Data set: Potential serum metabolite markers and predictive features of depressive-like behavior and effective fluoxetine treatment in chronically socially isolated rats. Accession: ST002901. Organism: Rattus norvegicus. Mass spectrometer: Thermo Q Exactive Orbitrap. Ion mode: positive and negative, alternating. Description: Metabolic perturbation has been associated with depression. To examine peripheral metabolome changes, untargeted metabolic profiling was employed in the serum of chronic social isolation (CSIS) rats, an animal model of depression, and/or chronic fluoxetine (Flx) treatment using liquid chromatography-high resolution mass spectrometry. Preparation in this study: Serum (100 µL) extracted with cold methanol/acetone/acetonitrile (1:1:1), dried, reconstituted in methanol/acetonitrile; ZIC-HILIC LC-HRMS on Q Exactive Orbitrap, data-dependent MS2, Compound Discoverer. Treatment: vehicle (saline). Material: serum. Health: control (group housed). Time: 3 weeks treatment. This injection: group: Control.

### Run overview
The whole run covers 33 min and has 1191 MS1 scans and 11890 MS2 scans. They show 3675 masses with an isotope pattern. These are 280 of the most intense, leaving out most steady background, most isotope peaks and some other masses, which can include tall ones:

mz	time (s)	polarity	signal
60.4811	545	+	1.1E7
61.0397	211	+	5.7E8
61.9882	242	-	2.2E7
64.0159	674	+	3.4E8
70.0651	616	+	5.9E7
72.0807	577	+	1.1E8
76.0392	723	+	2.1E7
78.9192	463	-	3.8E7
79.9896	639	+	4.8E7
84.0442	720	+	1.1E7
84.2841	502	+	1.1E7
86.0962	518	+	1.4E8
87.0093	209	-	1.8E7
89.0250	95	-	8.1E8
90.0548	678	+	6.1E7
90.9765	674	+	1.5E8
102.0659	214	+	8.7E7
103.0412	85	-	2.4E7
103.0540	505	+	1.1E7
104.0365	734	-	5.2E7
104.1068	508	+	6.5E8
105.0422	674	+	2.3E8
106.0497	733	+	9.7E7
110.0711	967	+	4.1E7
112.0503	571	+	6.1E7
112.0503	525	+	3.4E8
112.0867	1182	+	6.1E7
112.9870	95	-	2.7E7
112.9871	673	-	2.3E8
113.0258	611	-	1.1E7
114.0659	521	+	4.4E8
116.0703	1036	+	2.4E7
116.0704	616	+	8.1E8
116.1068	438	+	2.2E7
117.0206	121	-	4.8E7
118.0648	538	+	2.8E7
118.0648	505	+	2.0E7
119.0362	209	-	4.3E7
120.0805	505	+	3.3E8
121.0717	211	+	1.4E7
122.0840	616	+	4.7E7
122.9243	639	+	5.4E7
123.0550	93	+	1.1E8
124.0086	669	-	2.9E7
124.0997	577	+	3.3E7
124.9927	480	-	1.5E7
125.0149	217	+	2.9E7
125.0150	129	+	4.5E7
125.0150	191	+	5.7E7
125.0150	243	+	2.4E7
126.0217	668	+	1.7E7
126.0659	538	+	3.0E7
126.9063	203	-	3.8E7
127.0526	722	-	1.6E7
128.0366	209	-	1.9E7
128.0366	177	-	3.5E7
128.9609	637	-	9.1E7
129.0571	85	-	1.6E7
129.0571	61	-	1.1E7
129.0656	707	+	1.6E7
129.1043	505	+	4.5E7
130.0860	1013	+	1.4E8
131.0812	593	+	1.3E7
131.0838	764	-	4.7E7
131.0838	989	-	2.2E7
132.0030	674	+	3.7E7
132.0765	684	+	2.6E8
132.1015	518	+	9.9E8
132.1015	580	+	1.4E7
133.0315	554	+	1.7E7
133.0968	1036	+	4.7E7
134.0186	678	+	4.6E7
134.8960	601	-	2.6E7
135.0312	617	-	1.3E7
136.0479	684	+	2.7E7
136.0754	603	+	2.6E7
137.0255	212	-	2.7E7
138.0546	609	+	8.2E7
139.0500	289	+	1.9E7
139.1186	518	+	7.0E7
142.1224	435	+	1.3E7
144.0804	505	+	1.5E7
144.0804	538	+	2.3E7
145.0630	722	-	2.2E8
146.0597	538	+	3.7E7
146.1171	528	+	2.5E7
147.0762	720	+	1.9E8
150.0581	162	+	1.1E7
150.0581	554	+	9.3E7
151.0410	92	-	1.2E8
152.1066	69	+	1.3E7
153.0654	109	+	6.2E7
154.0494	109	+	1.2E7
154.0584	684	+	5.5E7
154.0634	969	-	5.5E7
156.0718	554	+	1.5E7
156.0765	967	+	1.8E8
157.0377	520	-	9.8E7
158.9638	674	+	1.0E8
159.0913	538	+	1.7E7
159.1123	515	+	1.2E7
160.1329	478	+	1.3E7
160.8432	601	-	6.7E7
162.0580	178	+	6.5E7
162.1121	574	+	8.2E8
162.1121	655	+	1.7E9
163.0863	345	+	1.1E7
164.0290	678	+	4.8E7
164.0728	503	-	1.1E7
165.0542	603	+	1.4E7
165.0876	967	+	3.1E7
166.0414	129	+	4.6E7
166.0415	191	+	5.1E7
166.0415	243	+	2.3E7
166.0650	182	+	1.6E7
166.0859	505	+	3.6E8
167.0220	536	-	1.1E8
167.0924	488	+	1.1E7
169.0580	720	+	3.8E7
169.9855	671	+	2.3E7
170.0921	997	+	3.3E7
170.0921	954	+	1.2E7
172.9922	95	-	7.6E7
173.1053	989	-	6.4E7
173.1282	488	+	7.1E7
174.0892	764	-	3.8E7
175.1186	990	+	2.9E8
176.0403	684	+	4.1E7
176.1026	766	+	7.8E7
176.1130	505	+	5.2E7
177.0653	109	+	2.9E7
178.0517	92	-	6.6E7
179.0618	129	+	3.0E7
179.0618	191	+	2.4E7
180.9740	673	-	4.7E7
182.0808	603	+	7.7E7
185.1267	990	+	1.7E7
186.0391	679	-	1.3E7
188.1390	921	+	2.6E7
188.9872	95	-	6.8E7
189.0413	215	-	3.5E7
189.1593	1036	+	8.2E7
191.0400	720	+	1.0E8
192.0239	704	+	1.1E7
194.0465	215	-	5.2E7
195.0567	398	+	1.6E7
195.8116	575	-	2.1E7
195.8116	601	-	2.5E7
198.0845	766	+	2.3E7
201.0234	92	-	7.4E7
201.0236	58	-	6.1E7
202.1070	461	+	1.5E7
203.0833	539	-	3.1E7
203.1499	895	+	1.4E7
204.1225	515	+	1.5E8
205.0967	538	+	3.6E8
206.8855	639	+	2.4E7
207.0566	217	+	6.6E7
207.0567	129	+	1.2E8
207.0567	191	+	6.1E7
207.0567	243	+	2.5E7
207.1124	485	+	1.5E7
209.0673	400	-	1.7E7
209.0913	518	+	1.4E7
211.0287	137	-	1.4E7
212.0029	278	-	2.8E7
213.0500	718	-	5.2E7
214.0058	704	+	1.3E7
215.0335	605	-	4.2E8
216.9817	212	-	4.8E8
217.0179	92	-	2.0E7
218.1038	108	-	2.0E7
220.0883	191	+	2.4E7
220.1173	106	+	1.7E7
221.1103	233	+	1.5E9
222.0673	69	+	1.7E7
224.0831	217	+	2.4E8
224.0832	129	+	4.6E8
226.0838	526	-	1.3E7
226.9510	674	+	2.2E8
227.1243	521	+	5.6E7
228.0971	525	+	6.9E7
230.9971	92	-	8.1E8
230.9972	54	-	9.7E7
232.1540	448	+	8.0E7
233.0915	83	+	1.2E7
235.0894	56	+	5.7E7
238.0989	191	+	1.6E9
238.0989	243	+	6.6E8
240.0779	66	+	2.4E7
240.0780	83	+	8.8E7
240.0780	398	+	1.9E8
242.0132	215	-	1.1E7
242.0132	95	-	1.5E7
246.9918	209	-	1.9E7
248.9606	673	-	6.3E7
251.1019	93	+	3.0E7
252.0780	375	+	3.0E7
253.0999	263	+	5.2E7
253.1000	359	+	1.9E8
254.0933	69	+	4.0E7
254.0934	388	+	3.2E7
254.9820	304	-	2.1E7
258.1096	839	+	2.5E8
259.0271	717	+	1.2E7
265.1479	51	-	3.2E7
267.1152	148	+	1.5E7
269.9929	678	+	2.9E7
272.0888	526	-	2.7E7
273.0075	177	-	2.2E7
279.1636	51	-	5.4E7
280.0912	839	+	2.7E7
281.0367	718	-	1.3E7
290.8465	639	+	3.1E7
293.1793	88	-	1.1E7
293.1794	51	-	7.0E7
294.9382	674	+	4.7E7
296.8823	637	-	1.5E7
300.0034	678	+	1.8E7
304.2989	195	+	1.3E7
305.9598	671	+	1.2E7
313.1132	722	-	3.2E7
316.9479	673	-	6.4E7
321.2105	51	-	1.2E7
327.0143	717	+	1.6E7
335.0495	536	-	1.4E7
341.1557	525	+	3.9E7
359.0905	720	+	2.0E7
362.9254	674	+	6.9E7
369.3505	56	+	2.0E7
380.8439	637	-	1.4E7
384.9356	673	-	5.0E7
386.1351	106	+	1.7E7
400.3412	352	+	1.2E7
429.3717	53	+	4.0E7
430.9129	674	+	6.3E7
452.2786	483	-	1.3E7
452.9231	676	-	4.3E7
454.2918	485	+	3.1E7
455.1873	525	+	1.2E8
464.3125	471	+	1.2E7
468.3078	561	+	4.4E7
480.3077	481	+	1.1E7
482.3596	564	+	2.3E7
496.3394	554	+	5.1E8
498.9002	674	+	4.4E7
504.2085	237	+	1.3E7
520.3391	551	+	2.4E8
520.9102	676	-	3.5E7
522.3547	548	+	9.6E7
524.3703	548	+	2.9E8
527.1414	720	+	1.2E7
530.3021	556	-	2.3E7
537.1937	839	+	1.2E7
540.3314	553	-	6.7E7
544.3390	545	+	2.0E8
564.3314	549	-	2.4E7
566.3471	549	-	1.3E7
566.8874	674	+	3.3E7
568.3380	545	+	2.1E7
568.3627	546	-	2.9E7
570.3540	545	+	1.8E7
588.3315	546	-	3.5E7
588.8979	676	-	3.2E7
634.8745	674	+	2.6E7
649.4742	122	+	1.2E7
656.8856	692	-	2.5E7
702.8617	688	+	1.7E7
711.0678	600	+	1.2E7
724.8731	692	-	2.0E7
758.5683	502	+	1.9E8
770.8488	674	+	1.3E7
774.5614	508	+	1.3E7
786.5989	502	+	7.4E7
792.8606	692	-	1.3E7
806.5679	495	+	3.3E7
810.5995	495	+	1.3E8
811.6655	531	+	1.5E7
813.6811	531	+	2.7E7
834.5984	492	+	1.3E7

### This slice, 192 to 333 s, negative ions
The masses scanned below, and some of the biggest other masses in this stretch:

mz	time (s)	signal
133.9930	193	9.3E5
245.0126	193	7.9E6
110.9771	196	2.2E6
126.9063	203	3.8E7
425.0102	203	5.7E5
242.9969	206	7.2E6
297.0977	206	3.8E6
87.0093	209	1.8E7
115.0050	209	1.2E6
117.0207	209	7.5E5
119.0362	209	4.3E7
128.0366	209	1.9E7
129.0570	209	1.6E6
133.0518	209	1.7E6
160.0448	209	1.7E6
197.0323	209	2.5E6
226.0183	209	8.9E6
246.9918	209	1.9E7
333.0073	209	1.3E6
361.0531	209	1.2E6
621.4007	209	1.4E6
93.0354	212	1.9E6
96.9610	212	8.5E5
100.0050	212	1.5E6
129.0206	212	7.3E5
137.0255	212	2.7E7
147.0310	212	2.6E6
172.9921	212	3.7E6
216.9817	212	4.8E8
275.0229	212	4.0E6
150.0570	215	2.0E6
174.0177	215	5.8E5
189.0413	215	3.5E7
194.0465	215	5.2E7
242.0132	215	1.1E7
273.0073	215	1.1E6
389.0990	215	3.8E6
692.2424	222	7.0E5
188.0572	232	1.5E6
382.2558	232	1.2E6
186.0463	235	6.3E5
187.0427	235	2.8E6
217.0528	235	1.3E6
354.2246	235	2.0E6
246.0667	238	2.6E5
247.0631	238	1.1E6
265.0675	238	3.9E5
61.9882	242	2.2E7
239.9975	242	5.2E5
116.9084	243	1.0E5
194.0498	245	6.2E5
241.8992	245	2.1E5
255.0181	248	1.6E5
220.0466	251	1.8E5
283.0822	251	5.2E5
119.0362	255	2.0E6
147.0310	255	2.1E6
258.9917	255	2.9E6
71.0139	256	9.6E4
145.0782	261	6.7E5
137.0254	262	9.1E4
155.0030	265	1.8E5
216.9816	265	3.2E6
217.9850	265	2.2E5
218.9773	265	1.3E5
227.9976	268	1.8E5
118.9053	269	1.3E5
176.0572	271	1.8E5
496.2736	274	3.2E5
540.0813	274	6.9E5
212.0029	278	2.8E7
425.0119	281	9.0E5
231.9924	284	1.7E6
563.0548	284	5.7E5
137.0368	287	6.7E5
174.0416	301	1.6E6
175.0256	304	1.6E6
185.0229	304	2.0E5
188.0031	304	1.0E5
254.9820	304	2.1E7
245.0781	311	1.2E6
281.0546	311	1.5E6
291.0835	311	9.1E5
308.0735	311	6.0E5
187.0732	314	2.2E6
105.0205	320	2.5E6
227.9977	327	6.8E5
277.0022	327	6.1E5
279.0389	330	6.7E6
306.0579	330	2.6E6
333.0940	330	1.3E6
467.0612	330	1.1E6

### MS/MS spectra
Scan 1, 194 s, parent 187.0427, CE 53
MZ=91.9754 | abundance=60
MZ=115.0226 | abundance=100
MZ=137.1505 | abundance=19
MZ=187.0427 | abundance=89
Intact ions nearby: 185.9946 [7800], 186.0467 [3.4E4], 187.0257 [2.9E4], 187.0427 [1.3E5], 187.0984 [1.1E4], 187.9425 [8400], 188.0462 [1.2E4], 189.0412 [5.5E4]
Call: Ion formula probably C8H11O3S-. A better scan would help confirm this.
Fragment ions: 115.0226 = C5H7OS-; 187.0427 = precursor

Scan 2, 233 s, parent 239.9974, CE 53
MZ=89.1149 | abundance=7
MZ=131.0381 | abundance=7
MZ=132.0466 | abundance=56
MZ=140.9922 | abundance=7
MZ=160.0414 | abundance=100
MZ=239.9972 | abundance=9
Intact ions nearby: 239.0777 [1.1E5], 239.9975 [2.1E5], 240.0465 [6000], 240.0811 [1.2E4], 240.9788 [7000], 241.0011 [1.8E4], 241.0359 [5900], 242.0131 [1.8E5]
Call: Ion formula probably C9H6NO5S-.
Fragment ions: 132.0466 = C8H6NO-; 160.0414 = C9H6NO2-; 239.9972 = precursor

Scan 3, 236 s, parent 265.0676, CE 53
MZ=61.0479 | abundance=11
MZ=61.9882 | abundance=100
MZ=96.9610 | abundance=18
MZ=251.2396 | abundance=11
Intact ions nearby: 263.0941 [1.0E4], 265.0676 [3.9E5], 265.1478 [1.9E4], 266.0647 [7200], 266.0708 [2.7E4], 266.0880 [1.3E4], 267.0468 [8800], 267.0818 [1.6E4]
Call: Ion formula probably C8H13N2O8-. A better scan would help confirm this.

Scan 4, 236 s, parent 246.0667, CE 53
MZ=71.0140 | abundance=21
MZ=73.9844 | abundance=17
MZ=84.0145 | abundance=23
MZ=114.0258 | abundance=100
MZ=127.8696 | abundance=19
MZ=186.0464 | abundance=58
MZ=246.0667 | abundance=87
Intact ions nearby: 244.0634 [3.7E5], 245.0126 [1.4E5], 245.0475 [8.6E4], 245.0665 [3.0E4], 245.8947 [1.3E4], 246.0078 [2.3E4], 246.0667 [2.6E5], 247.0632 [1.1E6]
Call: Neutral losses: C2H4O2 to 186.0464, C5H8O4 to 114.0258, C6H10O5 to 84.0145. Formula: undetermined. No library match.

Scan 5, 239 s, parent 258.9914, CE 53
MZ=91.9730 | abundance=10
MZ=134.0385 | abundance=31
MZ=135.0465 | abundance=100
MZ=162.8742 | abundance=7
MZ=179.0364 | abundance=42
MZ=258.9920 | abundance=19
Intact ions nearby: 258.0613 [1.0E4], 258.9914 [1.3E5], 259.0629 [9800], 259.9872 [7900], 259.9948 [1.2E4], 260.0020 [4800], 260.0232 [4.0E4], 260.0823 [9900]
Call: Ion formula probably C9H7O7S-. This spectrum alone may not be enough to confirm it.
Possible structures for C9H8O7S [M-H]- (probability): caffeic acid 3-sulfate, O=C(O)C=Cc1ccc(O)c(OS(=O)(=O)O)c1: 9%; Caffeic acid 4-O-sulfate, O=C(O)C=Cc1ccc(OS(=O)(=O)O)c(O)c1: 8%; not listed: 83%
Fragment ions: 134.0385 = C8H6O2-•; 135.0465 = C8H7O2-; 179.0364 = C9H7O4-; 258.9920 = precursor

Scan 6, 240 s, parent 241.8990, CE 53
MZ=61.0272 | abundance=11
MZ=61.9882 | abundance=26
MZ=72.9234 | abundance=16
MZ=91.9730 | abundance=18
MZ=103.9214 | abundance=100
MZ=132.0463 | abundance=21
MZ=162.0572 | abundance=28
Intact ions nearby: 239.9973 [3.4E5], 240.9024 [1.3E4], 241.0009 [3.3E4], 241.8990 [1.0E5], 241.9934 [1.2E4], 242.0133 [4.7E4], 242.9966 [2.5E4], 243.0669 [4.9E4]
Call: Reads as inorganic or metal-containing ion. A better scan would help confirm this.

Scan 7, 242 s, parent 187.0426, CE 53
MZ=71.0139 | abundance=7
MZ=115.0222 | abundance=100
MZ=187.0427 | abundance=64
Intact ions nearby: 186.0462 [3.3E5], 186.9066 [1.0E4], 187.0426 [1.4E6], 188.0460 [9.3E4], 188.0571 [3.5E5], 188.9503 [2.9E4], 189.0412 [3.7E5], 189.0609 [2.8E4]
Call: Likely formula C8H12O3S ([M-H]-, ion C8H11O3S-). A better scan would help confirm this.
Fragment ions: 71.0139 = C3H3O2-; 115.0222 = C5H7OS-; 187.0427 = precursor

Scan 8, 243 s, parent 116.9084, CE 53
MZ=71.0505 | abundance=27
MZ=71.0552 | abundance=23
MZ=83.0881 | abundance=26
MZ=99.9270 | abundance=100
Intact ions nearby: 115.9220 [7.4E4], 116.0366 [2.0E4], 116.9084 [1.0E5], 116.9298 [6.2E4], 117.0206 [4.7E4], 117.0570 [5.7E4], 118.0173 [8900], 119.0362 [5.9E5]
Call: Reads as inorganic or metal-containing ion. A better scan would help confirm this. The spectrum may be mixed.

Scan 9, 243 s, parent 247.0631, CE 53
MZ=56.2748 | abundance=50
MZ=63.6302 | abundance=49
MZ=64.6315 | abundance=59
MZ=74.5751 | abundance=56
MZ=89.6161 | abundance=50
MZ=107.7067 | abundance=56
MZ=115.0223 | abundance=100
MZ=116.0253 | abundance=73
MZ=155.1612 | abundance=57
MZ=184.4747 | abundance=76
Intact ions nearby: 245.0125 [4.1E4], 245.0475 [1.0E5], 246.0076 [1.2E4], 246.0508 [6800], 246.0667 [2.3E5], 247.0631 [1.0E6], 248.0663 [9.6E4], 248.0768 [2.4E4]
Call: Ion formula probably C10H15O5S-. This ion alone may not settle the call. Some main peaks are unassigned, so the spectrum may be mixed.

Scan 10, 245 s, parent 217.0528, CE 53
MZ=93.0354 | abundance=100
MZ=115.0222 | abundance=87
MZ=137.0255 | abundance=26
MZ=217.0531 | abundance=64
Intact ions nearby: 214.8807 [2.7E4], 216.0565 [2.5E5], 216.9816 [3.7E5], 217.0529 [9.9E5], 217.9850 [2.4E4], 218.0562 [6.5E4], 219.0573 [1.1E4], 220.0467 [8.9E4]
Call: Ranked ion formulas (unconfirmed): C9H13O4S- 0.33. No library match.

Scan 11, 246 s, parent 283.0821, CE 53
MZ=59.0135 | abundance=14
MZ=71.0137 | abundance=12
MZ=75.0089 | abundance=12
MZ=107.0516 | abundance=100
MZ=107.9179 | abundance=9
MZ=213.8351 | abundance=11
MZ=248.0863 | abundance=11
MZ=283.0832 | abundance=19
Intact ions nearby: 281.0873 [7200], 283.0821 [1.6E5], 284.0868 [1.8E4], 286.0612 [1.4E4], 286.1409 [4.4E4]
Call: Likely formula C13H16O7 ([M-H]-, ion C13H15O7-).

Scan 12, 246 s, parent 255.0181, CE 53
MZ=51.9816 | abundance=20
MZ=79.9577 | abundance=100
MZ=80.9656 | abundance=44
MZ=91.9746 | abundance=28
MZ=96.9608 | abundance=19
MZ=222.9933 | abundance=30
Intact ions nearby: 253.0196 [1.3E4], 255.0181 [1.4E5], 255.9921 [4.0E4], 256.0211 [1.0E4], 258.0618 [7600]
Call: Reads as inorganic or metal-containing ion.

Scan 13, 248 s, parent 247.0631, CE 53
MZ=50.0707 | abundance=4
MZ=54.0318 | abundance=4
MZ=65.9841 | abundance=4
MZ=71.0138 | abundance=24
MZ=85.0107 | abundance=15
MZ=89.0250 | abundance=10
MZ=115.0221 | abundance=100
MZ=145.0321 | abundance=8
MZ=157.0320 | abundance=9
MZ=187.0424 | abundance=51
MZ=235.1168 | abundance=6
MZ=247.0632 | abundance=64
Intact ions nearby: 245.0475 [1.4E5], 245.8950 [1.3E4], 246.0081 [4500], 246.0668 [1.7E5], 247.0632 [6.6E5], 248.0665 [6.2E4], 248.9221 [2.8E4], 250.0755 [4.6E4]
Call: Neutral losses: C2H4O2 to 187.0424, C5H8O4 to 115.0221, C6H10O5 to 85.0107. Formula: undetermined. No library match.

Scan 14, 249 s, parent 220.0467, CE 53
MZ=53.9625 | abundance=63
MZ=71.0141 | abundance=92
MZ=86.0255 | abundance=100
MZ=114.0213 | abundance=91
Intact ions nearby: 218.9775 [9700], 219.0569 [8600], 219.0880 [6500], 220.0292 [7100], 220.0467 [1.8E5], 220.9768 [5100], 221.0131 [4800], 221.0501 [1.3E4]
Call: Ion formula probably C7H10NO7-. A better scan would help confirm this.
Fragment ions: 71.0141 = C3H3O2-; 86.0255 = C3H4NO2-

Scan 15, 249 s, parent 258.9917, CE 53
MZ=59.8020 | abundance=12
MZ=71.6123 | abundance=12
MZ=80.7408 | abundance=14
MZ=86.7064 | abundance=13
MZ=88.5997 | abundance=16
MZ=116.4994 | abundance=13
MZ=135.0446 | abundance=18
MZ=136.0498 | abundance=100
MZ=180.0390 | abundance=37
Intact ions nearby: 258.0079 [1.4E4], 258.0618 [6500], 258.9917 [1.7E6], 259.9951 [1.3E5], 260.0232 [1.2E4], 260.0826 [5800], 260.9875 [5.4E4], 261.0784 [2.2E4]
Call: The ion is C9H7O7S-. A better scan would help confirm this. Some main peaks are unassigned, so the spectrum may be mixed.

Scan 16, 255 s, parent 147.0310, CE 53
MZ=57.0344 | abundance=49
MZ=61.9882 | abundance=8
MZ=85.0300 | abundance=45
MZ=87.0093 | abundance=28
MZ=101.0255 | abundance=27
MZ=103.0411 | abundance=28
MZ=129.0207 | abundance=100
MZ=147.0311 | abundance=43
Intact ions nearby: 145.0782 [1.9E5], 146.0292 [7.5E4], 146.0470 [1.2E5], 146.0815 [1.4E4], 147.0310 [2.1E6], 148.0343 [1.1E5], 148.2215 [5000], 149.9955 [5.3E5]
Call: The ion is C5H7O5-.
Fragment ions: 57.0344 = C3H5O-; 85.0300 = C4H5O2-; 87.0093 = C3H3O3-; 101.0255 = C4H5O3-; 103.0411 = C4H7O3-; 147.0311 = precursor

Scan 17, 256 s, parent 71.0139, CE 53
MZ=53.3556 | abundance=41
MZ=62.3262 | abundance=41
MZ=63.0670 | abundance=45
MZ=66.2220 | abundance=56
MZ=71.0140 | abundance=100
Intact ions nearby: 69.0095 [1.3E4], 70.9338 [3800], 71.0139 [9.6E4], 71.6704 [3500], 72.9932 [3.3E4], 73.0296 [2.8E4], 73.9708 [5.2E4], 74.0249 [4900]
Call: Ion formula probably C3H3O2-. Possibly formed in the source. Some main peaks are unassigned, so the spectrum may be mixed.

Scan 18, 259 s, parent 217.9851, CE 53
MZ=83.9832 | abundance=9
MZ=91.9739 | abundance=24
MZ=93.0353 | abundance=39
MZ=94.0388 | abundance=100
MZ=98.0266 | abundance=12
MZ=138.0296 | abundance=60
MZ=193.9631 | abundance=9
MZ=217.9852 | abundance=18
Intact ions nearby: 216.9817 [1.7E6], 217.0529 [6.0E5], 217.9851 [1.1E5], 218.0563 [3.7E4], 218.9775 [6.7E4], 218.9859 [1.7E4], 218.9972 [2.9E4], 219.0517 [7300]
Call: Ion formula probably C7H5O6S-. What was isolated is the M+1 isotope of that ion.

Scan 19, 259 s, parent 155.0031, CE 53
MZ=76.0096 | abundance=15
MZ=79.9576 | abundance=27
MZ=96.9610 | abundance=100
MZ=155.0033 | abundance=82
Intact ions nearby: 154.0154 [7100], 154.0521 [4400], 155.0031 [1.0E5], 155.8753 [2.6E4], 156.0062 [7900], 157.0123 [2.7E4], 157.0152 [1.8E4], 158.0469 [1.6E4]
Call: Reads as inorganic or metal-containing ion. A better scan would help confirm this.

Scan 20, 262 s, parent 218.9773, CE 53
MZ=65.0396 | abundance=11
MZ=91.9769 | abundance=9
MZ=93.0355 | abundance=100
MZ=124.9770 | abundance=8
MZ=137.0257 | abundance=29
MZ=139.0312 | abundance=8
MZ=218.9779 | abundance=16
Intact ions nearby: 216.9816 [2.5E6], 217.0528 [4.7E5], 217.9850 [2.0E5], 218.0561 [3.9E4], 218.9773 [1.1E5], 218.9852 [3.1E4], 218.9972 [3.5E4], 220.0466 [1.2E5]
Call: Ion formula probably C7H5O6S-. What was isolated is the M+2 isotope of that ion.

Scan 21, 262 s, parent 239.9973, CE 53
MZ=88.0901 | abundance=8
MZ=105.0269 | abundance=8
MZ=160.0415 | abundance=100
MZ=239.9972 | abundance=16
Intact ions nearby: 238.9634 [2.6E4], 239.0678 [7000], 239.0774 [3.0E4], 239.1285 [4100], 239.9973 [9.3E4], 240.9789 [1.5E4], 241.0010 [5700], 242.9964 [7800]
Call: Ion formula probably C9H6NO5S-. A better scan would help confirm this.
Fragment ions: 160.0415 = C9H6NO2-; 239.9972 = precursor

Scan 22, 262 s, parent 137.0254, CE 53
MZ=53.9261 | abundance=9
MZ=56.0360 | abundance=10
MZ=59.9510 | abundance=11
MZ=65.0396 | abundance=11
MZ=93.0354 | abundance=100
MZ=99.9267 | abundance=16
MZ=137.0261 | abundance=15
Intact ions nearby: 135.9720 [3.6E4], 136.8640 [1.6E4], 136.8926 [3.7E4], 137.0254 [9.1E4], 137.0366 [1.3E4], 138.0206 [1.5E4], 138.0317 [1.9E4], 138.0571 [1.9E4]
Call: Neutral losses: CO2 to 93.0354. Formula: undetermined. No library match.

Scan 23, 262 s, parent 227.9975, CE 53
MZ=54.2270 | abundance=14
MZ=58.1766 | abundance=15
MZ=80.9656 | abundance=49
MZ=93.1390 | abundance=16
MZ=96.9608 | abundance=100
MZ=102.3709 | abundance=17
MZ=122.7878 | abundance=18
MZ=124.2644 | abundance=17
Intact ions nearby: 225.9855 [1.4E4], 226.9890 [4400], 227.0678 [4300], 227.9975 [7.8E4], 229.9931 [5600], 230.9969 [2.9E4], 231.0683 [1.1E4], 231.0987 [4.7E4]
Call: Likely formula C8H7NO5S ([M-H]-, ion C8H6NO5S-). A better scan would help confirm this.
Possible structures for C8H7NO5S [M-H]- (probability): 3-hydroxyindolin-2-one sulfate, O=S(=O)(O)OC1C(O)=Nc2ccccc21: 49%; 1H-indol-3-yloxy hydrogen sulfate, O=S(=O)(O)OOc1c[nH]c2ccccc12: 3%; not listed: 48%
Fragment ions: 80.9656 = HO3S-; 96.9608 = HO4S-

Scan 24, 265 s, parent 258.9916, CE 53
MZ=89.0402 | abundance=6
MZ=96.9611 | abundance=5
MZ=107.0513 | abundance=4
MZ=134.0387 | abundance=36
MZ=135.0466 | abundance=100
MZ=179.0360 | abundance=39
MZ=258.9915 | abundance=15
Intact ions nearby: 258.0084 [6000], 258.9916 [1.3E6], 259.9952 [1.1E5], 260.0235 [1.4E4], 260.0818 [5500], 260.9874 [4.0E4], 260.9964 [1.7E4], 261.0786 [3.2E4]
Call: Ion formula probably C9H7O7S-. This spectrum alone may not be enough to confirm it.

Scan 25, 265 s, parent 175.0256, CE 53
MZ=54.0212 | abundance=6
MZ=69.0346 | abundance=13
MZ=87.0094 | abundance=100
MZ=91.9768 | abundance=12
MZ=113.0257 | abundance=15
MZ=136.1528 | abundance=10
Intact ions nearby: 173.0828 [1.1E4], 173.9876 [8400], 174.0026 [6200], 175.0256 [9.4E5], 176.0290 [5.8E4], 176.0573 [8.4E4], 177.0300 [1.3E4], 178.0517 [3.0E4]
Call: Ion formula probably C6H7O6-.
Fragment ions: 69.0346 = C4H5O-; 87.0094 = C3H3O3-; 113.0257 = C5H5O3-

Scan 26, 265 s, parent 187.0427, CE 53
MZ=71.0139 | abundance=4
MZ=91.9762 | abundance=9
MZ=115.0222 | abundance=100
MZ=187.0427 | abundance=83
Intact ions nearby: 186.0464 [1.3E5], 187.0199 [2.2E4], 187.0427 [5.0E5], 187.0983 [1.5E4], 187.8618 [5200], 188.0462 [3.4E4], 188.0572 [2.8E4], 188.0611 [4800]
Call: Ion formula probably C8H11O3S-. A better scan would help confirm this.
Fragment ions: 71.0139 = C3H3O2-; 115.0222 = C5H7OS-; 187.0427 = precursor

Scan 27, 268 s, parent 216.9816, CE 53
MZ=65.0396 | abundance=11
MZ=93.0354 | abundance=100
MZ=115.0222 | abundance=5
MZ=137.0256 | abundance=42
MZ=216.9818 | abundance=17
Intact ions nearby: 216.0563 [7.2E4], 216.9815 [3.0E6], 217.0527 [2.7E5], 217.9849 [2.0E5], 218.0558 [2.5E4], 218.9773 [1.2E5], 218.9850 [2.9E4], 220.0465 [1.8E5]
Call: Ion formula probably C7H5O6S-. Class: Organic sulfuric acids and derivatives.
Possible structures for C7H6O6S [M-H]- (probability): 4-Hydroxybenzoic acid sulfate, O=C(O)c1ccc(OS(=O)(=O)O)cc1: 11%; 3-Hydroxybenzoic acid sulfate, O=C(O)c1cccc(OS(=O)(=O)O)c1: 10%; not listed: 79%
Fragment ions: 65.0396 = C5H5-; 93.0354 = C6H5O-; 137.0256 = C7H5O3-; 216.9818 = precursor

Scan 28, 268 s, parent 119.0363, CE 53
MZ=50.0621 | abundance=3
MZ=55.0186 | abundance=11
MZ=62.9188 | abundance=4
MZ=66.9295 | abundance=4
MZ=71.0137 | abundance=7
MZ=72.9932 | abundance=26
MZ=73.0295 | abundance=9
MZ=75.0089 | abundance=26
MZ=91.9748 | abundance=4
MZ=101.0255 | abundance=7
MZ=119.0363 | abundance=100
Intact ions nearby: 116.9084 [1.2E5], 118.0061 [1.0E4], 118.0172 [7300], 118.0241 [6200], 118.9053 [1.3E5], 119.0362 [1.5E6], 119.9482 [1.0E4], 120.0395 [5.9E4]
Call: Neutral losses: H2O to 101.0255. Formula: undetermined. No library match.

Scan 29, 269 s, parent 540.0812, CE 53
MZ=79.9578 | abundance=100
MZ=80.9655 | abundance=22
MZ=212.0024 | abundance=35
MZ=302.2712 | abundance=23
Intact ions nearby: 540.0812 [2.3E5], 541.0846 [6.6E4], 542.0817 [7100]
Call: Reads as inorganic or metal-containing ion. A better scan would help confirm this.

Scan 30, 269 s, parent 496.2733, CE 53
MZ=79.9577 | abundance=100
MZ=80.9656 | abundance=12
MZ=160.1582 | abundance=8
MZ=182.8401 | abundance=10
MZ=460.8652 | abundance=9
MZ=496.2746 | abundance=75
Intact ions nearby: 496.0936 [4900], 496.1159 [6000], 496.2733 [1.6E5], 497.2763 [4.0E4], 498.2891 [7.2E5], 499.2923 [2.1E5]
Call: Ion formula probably C26H42NO6S-.
Fragment ions: 80.9656 = HO3S-; 496.2746 = precursor

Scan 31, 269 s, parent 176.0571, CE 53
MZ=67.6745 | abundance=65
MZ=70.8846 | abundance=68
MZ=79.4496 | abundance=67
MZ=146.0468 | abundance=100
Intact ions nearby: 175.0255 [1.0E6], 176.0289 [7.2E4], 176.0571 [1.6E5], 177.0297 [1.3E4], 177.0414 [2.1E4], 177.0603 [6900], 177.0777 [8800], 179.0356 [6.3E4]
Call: Ion formula probably C7H6N5O-. A better scan would help confirm this. Some main peaks are unassigned, so the spectrum may be mixed.

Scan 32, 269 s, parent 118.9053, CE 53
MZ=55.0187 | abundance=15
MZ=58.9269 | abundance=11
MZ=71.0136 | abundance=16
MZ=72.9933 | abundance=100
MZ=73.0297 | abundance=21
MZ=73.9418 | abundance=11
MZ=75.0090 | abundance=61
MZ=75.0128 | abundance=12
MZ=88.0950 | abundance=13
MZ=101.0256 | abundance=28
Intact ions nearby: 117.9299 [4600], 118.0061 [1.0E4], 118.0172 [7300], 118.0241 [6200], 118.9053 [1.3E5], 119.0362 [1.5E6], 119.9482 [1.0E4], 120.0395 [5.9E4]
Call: Formula: undetermined. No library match. The spectrum may be mixed.

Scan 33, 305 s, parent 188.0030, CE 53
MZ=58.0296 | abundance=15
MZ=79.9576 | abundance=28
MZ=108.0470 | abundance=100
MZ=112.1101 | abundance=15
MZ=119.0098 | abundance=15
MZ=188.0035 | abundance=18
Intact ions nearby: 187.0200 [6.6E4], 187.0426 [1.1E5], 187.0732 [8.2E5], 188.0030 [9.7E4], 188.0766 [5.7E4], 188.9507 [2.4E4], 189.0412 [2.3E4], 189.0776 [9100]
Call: Neutral losses: SO3 to 108.0470. Formula: undetermined. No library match.

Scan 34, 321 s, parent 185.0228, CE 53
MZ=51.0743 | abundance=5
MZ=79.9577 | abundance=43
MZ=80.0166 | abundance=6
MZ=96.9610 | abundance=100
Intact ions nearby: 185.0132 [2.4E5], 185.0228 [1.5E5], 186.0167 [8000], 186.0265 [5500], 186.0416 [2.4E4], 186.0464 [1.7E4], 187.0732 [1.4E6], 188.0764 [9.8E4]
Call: Reads as inorganic or metal-containing ion. The spectrum may be mixed.

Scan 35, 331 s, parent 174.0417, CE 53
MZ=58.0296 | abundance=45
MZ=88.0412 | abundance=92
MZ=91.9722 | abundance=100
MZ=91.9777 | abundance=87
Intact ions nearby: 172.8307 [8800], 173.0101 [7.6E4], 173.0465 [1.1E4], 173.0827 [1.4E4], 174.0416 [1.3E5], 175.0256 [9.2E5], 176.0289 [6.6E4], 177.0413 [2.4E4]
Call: Ion formula probably C7H4N5O-. Some main peaks are unassigned, so the spectrum may be mixed.

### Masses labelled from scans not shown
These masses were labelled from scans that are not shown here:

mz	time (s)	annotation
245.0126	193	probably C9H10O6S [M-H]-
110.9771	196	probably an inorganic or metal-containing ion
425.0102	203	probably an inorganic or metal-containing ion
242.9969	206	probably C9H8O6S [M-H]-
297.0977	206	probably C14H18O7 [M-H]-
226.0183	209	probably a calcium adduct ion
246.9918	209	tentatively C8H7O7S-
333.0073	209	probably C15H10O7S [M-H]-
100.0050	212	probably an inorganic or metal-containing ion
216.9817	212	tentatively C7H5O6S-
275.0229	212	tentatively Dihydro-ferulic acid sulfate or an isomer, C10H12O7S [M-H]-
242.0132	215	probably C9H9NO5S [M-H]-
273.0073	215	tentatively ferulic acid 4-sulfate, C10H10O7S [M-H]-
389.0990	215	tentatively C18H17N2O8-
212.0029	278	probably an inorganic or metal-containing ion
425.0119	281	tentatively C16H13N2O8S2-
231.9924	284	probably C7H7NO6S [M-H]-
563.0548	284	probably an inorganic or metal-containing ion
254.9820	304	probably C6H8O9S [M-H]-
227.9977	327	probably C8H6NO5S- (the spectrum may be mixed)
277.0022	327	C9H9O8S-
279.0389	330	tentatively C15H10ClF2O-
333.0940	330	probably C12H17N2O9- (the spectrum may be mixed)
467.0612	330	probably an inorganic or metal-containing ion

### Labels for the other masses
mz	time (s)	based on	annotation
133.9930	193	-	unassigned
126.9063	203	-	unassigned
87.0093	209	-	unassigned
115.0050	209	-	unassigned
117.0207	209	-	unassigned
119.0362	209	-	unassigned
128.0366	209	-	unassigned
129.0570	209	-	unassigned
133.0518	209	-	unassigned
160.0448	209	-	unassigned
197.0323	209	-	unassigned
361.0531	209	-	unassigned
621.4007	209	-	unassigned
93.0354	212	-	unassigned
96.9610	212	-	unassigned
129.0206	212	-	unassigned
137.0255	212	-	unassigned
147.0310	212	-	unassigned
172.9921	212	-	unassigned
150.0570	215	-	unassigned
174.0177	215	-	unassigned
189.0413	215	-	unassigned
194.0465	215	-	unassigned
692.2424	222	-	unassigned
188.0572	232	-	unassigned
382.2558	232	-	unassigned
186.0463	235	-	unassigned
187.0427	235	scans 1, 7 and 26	probably C8H12O3S [M-H]-
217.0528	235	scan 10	unassigned
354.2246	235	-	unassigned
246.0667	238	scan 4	unassigned
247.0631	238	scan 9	tentatively C10H15O5S- (the spectrum may be mixed)
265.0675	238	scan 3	tentatively C8H13N2O8-
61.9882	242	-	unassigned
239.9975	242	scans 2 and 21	tentatively C9H6NO5S-
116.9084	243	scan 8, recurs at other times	probably an inorganic or metal-containing ion (perhaps background, or a peak's tail)
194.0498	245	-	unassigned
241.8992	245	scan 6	probably an inorganic or metal-containing ion
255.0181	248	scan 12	probably an inorganic or metal-containing ion
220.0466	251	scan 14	tentatively C7H10NO7-
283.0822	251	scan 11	probably C13H16O7 [M-H]-
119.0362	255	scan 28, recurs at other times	unassigned (perhaps background, or a peak's tail)
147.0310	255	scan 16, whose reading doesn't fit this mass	unassigned
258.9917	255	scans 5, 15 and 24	tentatively C9H7O7S-
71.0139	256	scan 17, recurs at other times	tentatively C3H3O2- (the spectrum may be mixed) (perhaps background, or a peak's tail)
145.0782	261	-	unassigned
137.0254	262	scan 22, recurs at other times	unassigned (perhaps background, or a peak's tail)
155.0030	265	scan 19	probably an inorganic or metal-containing ion
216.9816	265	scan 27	tentatively C7H5O6S-
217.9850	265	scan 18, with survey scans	probably an isotope peak of 216.9816
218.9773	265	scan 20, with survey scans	probably an isotope peak of 216.9816
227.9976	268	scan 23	probably C8H7NO5S [M-H]-
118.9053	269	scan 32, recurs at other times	unassigned (perhaps background, or a peak's tail)
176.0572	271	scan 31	tentatively C7H6N5O- (the spectrum may be mixed)
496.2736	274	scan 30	tentatively C26H42NO6S-
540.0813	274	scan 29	probably an inorganic or metal-containing ion
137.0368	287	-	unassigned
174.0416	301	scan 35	tentatively C7H4N5O- (the spectrum may be mixed)
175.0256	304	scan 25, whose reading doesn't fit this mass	unassigned
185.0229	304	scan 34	probably an inorganic or metal-containing ion
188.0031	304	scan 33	unassigned
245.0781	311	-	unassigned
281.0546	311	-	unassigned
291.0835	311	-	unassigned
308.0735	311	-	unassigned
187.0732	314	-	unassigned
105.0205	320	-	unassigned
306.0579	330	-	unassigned